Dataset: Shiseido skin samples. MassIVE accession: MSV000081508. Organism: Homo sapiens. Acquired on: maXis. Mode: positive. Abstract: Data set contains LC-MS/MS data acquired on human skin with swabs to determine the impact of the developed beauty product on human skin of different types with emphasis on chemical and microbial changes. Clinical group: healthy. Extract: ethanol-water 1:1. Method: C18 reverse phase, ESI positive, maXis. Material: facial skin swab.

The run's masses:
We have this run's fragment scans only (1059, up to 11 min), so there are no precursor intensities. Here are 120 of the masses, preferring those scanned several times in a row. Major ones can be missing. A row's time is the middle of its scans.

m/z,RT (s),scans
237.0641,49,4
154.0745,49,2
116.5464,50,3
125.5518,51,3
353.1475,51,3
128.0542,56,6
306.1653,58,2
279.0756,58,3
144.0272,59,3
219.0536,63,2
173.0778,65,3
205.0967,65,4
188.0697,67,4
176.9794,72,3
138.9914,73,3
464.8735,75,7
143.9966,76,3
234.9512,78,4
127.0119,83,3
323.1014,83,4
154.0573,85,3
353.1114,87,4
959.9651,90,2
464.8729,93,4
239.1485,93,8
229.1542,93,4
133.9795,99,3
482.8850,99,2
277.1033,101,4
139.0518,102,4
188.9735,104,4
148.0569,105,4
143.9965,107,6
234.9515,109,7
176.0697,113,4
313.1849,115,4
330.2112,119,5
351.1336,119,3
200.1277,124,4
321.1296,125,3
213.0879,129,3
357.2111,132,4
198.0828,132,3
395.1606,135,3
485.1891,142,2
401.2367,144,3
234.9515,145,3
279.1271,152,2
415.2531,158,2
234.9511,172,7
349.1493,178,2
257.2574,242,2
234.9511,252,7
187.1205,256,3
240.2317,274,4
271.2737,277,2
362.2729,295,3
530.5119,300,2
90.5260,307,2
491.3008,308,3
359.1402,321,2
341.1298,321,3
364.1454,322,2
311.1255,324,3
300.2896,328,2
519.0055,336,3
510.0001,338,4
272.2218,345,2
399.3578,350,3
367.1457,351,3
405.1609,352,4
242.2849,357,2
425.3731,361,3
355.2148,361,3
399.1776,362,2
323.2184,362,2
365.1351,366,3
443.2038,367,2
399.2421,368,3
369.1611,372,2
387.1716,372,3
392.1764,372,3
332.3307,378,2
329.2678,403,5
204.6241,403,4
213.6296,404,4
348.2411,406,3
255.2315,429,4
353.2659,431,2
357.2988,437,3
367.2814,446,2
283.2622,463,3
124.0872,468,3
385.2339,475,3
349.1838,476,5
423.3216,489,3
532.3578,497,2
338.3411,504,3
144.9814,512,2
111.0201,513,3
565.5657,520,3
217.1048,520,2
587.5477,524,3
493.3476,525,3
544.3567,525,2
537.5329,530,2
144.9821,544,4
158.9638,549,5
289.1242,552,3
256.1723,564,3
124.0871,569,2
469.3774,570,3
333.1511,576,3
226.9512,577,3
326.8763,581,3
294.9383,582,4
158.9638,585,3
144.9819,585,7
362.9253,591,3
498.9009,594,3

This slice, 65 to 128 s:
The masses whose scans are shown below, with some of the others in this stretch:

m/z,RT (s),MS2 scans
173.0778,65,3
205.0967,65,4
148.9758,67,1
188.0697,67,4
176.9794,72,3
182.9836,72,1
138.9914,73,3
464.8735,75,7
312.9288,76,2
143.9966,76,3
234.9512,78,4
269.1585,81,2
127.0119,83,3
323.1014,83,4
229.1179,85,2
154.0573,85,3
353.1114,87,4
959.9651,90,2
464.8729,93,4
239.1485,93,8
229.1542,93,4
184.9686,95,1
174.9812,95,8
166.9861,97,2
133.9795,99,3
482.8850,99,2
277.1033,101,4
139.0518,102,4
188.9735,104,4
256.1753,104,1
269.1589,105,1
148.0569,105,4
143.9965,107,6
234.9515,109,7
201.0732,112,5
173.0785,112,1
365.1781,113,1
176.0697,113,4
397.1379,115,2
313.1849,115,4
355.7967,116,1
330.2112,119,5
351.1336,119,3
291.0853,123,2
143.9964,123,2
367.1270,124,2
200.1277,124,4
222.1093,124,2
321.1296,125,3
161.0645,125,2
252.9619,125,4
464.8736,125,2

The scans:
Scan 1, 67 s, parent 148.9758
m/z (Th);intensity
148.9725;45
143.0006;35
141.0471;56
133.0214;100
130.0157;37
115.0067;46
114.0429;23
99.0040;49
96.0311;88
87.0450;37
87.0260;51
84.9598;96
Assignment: Mass differences fit CH2O2 + H2O to 84.9598.

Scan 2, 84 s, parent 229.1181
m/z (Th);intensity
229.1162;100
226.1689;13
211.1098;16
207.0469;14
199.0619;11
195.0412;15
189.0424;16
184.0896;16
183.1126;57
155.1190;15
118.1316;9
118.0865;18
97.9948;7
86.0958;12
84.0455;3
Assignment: Ion C10H17N2O4+, likely [M+H]+ of C10H16N2O4; structure open. (p = 0.95). Class: Carboxylic acids and derivatives.
Structure candidates for C10H16N2O4 [M+H]+, most likely first:
  0.36 Pyroglutamylvaline, CC(C)C(NC(=O)C1CCC(=O)N1)C(=O)O
  0.03 2-[(5-oxopyrrolidine-2-carbonyl)amino]pentanoic acid, CCCC(NC(=O)C1CCC(=O)N1)C(=O)O
  0.61 other
Fragment ions:
  84.0455 = C4H6NO+
  86.0958 = C5H12N+
  118.0865 = C5H12NO2+
  155.1190 = C8H15N2O+ (C2H2O3 lost)
  183.1126 = C9H15N2O2+ (CH2O2 lost)
  211.1098 = C10H15N2O3+ (H2O lost)
  229.1162 = precursor

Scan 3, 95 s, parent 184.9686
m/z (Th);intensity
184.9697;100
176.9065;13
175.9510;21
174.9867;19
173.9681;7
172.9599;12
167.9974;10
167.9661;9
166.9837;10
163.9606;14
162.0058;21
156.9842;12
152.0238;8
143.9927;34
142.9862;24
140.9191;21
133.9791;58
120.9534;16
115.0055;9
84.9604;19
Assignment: Likely inorganic or metal-containing ion. This scan alone may not settle the call. (p = 0.78)

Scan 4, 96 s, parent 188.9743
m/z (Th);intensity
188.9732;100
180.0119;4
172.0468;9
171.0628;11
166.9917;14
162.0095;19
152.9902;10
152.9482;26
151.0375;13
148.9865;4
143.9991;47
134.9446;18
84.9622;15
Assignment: Likely inorganic or metal-containing ion. This scan alone may not settle the call. (p = 0.77)

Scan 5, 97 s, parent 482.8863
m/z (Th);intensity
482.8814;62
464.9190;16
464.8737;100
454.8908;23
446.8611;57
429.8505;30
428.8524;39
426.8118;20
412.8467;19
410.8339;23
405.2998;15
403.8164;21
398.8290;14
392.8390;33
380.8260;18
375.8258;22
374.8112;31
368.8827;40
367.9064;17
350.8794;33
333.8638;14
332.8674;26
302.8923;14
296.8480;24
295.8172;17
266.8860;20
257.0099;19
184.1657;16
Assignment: Mass differences fit H2O to 464.8737, CO to 454.8908, 2 H2O to 446.8611, 3 H2O to 428.8524.

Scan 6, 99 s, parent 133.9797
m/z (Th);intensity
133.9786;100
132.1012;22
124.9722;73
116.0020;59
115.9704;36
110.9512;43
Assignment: Likely inorganic or metal-containing ion. This scan alone may not settle the call. (p = 0.73)

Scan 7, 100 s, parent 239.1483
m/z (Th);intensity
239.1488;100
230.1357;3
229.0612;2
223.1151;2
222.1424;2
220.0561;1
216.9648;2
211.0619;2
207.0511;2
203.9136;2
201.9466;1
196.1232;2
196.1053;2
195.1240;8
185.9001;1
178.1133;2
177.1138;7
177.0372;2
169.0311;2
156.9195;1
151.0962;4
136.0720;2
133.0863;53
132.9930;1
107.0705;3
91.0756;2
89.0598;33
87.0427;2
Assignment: Likely pentaethylene glycol, OCCOCCOCCOCCOCCO (C10H22O6, [M+H]+). (p = 0.86). Class: Organooxygen compounds.
Structure candidates for C10H22O6 [M+H]+, most likely first:
  0.86 pentaethylene glycol, OCCOCCOCCOCCOCCO
  0.14 other
Fragment ions:
  89.0598 = C4H9O2+
  107.0705 = C4H11O3+
  133.0863 = C6H13O3+
  151.0962 = C6H15O4+ (C4H8O2 lost)
  177.1138 = C8H17O4+ (C2H6O2 lost)
  195.1240 = C8H19O5+ (C2H4O lost)
  239.1488 = precursor

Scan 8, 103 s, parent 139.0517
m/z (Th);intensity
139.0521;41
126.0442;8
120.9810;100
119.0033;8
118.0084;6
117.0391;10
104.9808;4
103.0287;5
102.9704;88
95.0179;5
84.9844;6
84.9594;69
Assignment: Likely inorganic or metal-containing ion. (p = 0.80)

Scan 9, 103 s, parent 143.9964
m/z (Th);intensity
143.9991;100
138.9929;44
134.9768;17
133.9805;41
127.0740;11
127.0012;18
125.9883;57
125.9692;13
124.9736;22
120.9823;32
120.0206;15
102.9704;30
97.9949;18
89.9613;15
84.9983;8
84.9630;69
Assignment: Likely inorganic or metal-containing ion. (p = 0.80)

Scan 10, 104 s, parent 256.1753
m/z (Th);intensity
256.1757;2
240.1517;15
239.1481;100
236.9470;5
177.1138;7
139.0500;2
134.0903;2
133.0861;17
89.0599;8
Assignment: pentaethylene glycol, OCCOCCOCCOCCOCCO; C10H22O6, [M+NH4]+. No standard was run. (p = 0.91). Class: Organooxygen compounds.
Structure candidates for C10H22O6 [M+NH4]+, most likely first:
  0.91 pentaethylene glycol, OCCOCCOCCOCCOCCO
  0.09 other
Fragment ions:
  89.0599 = C4H9O2+
  133.0861 = C6H13O3+
  177.1138 = C8H17O4+
  239.1481 = C10H23O6+ (NH3 lost)
  256.1757 = precursor

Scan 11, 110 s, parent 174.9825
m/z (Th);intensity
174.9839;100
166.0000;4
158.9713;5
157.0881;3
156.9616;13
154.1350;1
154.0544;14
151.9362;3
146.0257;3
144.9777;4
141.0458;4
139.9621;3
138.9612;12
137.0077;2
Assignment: Likely inorganic or metal-containing ion. This scan alone may not settle the call. (p = 0.78)

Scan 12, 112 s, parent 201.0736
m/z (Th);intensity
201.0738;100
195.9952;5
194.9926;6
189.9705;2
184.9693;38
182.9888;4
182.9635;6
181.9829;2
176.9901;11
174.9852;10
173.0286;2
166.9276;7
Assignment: Likely inorganic or metal-containing ion. This scan alone may not settle the call. (p = 0.78)

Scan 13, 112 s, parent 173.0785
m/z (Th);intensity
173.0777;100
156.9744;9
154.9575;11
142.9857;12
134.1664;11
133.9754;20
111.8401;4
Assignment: Best ion formula, uncertain: C6H14NaO4+. This ion alone may not settle the call.

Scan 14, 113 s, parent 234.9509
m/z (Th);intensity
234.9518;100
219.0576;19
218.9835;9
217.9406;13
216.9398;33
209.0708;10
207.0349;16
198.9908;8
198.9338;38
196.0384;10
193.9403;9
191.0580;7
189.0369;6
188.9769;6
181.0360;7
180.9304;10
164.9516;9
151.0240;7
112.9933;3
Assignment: Likely inorganic or metal-containing ion. This scan alone may not settle the call. (p = 0.78)

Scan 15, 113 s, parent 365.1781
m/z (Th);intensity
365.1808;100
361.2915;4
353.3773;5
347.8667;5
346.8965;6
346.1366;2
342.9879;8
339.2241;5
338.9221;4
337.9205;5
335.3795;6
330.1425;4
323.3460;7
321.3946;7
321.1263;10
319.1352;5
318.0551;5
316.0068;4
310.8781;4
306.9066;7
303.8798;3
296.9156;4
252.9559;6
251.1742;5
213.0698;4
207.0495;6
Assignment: Mass differences fit H2O + NH3 to 330.1425, C2H6O to 319.1352.

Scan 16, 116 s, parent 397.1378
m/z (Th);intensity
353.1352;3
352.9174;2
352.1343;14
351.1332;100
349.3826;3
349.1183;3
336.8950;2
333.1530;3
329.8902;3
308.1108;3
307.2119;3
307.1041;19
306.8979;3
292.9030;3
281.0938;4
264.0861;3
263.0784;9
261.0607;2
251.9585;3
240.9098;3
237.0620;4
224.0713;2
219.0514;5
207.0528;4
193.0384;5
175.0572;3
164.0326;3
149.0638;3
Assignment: Mass differences fit CH2O2 to 351.1332. Candidate ion formulas, none certain: C13H25N4O8S+ 0.09.

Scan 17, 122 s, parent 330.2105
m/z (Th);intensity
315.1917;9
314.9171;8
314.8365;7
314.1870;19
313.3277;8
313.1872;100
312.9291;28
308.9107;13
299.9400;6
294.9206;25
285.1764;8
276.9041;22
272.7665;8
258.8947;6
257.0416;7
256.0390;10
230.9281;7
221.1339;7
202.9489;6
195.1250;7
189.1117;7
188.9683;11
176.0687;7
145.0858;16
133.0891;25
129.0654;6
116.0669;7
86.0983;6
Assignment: Best ion formula, uncertain: C13H32NO8+. This ion alone may not settle the call. (p = 0.60).
Fragment ions:
  145.0858 = C7H13O3+
  313.1872 = C13H29O8+ (NH3 lost)

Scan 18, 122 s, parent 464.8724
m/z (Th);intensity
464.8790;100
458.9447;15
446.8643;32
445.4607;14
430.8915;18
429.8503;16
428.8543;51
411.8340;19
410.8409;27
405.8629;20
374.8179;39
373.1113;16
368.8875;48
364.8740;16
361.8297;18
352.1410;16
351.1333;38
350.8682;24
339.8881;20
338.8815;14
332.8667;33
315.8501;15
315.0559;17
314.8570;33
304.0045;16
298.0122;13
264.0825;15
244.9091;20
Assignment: Mass differences fit H2O to 446.8643, 2 H2O to 428.8543, 3 H2O to 410.8409.

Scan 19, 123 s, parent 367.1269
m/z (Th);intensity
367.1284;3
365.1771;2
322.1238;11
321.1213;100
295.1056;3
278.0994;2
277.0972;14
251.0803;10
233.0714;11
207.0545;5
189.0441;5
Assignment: Mass differences fit CH2O2 to 321.1213. Candidate ion formulas, none certain: C20H19N2O5+ 0.49.

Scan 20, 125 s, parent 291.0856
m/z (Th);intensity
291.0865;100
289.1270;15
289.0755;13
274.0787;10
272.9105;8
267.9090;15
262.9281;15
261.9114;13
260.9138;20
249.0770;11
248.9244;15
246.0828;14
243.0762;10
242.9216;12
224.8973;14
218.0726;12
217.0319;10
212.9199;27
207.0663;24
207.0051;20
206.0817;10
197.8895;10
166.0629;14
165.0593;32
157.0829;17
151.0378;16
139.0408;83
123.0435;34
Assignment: Composition C15H15O6+; not identified further.

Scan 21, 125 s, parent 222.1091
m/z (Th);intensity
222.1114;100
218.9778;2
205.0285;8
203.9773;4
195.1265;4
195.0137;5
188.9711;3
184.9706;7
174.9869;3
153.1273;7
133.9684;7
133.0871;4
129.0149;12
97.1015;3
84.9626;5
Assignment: Composition C10H17NNaO3+; not identified further. This ion alone may not settle the call.

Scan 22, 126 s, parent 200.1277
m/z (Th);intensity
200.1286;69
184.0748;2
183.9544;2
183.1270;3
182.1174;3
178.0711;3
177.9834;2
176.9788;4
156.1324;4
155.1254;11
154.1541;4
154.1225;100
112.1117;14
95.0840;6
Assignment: Ion C10H18NO3+, likely [M+H]+ of C10H17NO3; structure open. This scan alone may not settle the call. (p = 0.80).
Structure candidates for C10H17NO3 [M+H]+, most likely first:
  0.13 1-acetamido-4-methylcyclohexane-1-carboxylic acid, CC(=O)NC1(C(=O)O)CCC(C)CC1
  0.87 other
Fragment ions:
  95.0840 = C7H11+
  112.1117 = C7H14N+ (C3H4O3 lost)
  154.1225 = C9H16NO+ (CH2O2 lost)
  200.1286 = precursor

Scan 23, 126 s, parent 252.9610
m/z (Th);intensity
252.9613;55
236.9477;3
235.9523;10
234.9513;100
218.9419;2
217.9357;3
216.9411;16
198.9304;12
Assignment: Likely inorganic or metal-containing ion. (p = 0.80)

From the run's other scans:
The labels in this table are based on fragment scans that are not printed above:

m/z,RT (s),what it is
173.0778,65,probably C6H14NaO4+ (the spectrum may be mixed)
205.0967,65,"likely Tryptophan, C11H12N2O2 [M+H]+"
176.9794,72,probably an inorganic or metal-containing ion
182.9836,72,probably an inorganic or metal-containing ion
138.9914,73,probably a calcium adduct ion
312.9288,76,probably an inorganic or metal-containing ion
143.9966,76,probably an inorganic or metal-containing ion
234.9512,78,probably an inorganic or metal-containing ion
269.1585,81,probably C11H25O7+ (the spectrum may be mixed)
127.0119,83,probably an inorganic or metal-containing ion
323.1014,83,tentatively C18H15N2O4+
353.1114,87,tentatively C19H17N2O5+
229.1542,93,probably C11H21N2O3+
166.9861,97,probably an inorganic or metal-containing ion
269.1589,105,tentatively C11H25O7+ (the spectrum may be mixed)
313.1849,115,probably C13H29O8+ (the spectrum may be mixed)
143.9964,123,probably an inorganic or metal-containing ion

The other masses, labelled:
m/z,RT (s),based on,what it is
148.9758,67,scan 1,unlabelled
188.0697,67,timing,probably [M+H-NH3]+ of the molecule that gives 205.0967 (likely Tryptophan)
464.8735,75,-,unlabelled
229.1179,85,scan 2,probably C10H16N2O4 [M+H]+
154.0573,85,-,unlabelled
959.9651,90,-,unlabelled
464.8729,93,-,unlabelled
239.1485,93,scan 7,"likely pentaethylene glycol, C10H22O6 [M+H]+, usually a lab contaminant"
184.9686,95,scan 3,probably an inorganic or metal-containing ion
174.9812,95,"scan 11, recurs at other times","probably an inorganic or metal-containing ion (perhaps background, or a peak's tail)"
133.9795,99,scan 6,probably an inorganic or metal-containing ion
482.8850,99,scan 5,unlabelled
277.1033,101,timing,"probably [M+K]+ of the molecule that gives 256.1753 (pentaethylene glycol), usually a lab contaminant"
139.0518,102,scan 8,probably an inorganic or metal-containing ion
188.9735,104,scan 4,probably an inorganic or metal-containing ion
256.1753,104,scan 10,"pentaethylene glycol, C10H22O6 [M+NH4]+, usually a lab contaminant"
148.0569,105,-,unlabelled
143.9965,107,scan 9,probably an inorganic or metal-containing ion
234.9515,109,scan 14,probably an inorganic or metal-containing ion
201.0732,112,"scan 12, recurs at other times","probably an inorganic or metal-containing ion (perhaps background, or a peak's tail)"
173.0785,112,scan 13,tentatively C6H14NaO4+
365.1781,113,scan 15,unlabelled
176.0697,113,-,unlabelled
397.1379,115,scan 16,unlabelled
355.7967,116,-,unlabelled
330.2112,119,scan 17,tentatively C13H32NO8+
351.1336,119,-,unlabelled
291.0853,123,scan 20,probably C15H15O6+
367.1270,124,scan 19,unlabelled
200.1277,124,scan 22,probably C10H17NO3 [M+H]+
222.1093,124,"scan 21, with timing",probably [M+Na]+ of the molecule that gives 200.1277 (C10H17NO3)
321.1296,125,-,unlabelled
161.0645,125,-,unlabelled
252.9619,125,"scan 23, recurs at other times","probably an inorganic or metal-containing ion (perhaps background, or a peak's tail)"
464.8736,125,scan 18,unlabelled

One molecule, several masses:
- At 65 s, 2 masses probably come from one molecule, likely Tryptophan (C11H12N2O2): 205.0967 [M+H]+ and 188.0697 [M+H-NH3]+.
- At 104 s, 2 masses probably come from one molecule, pentaethylene glycol (C10H22O6), usually a lab contaminant: 256.1753 [M+NH4]+ and 277.1033 [M+K]+.
- At 124 s, 2 masses probably come from one molecule, C10H17NO3: 200.1277 [M+H]+ and 222.1093 [M+Na]+.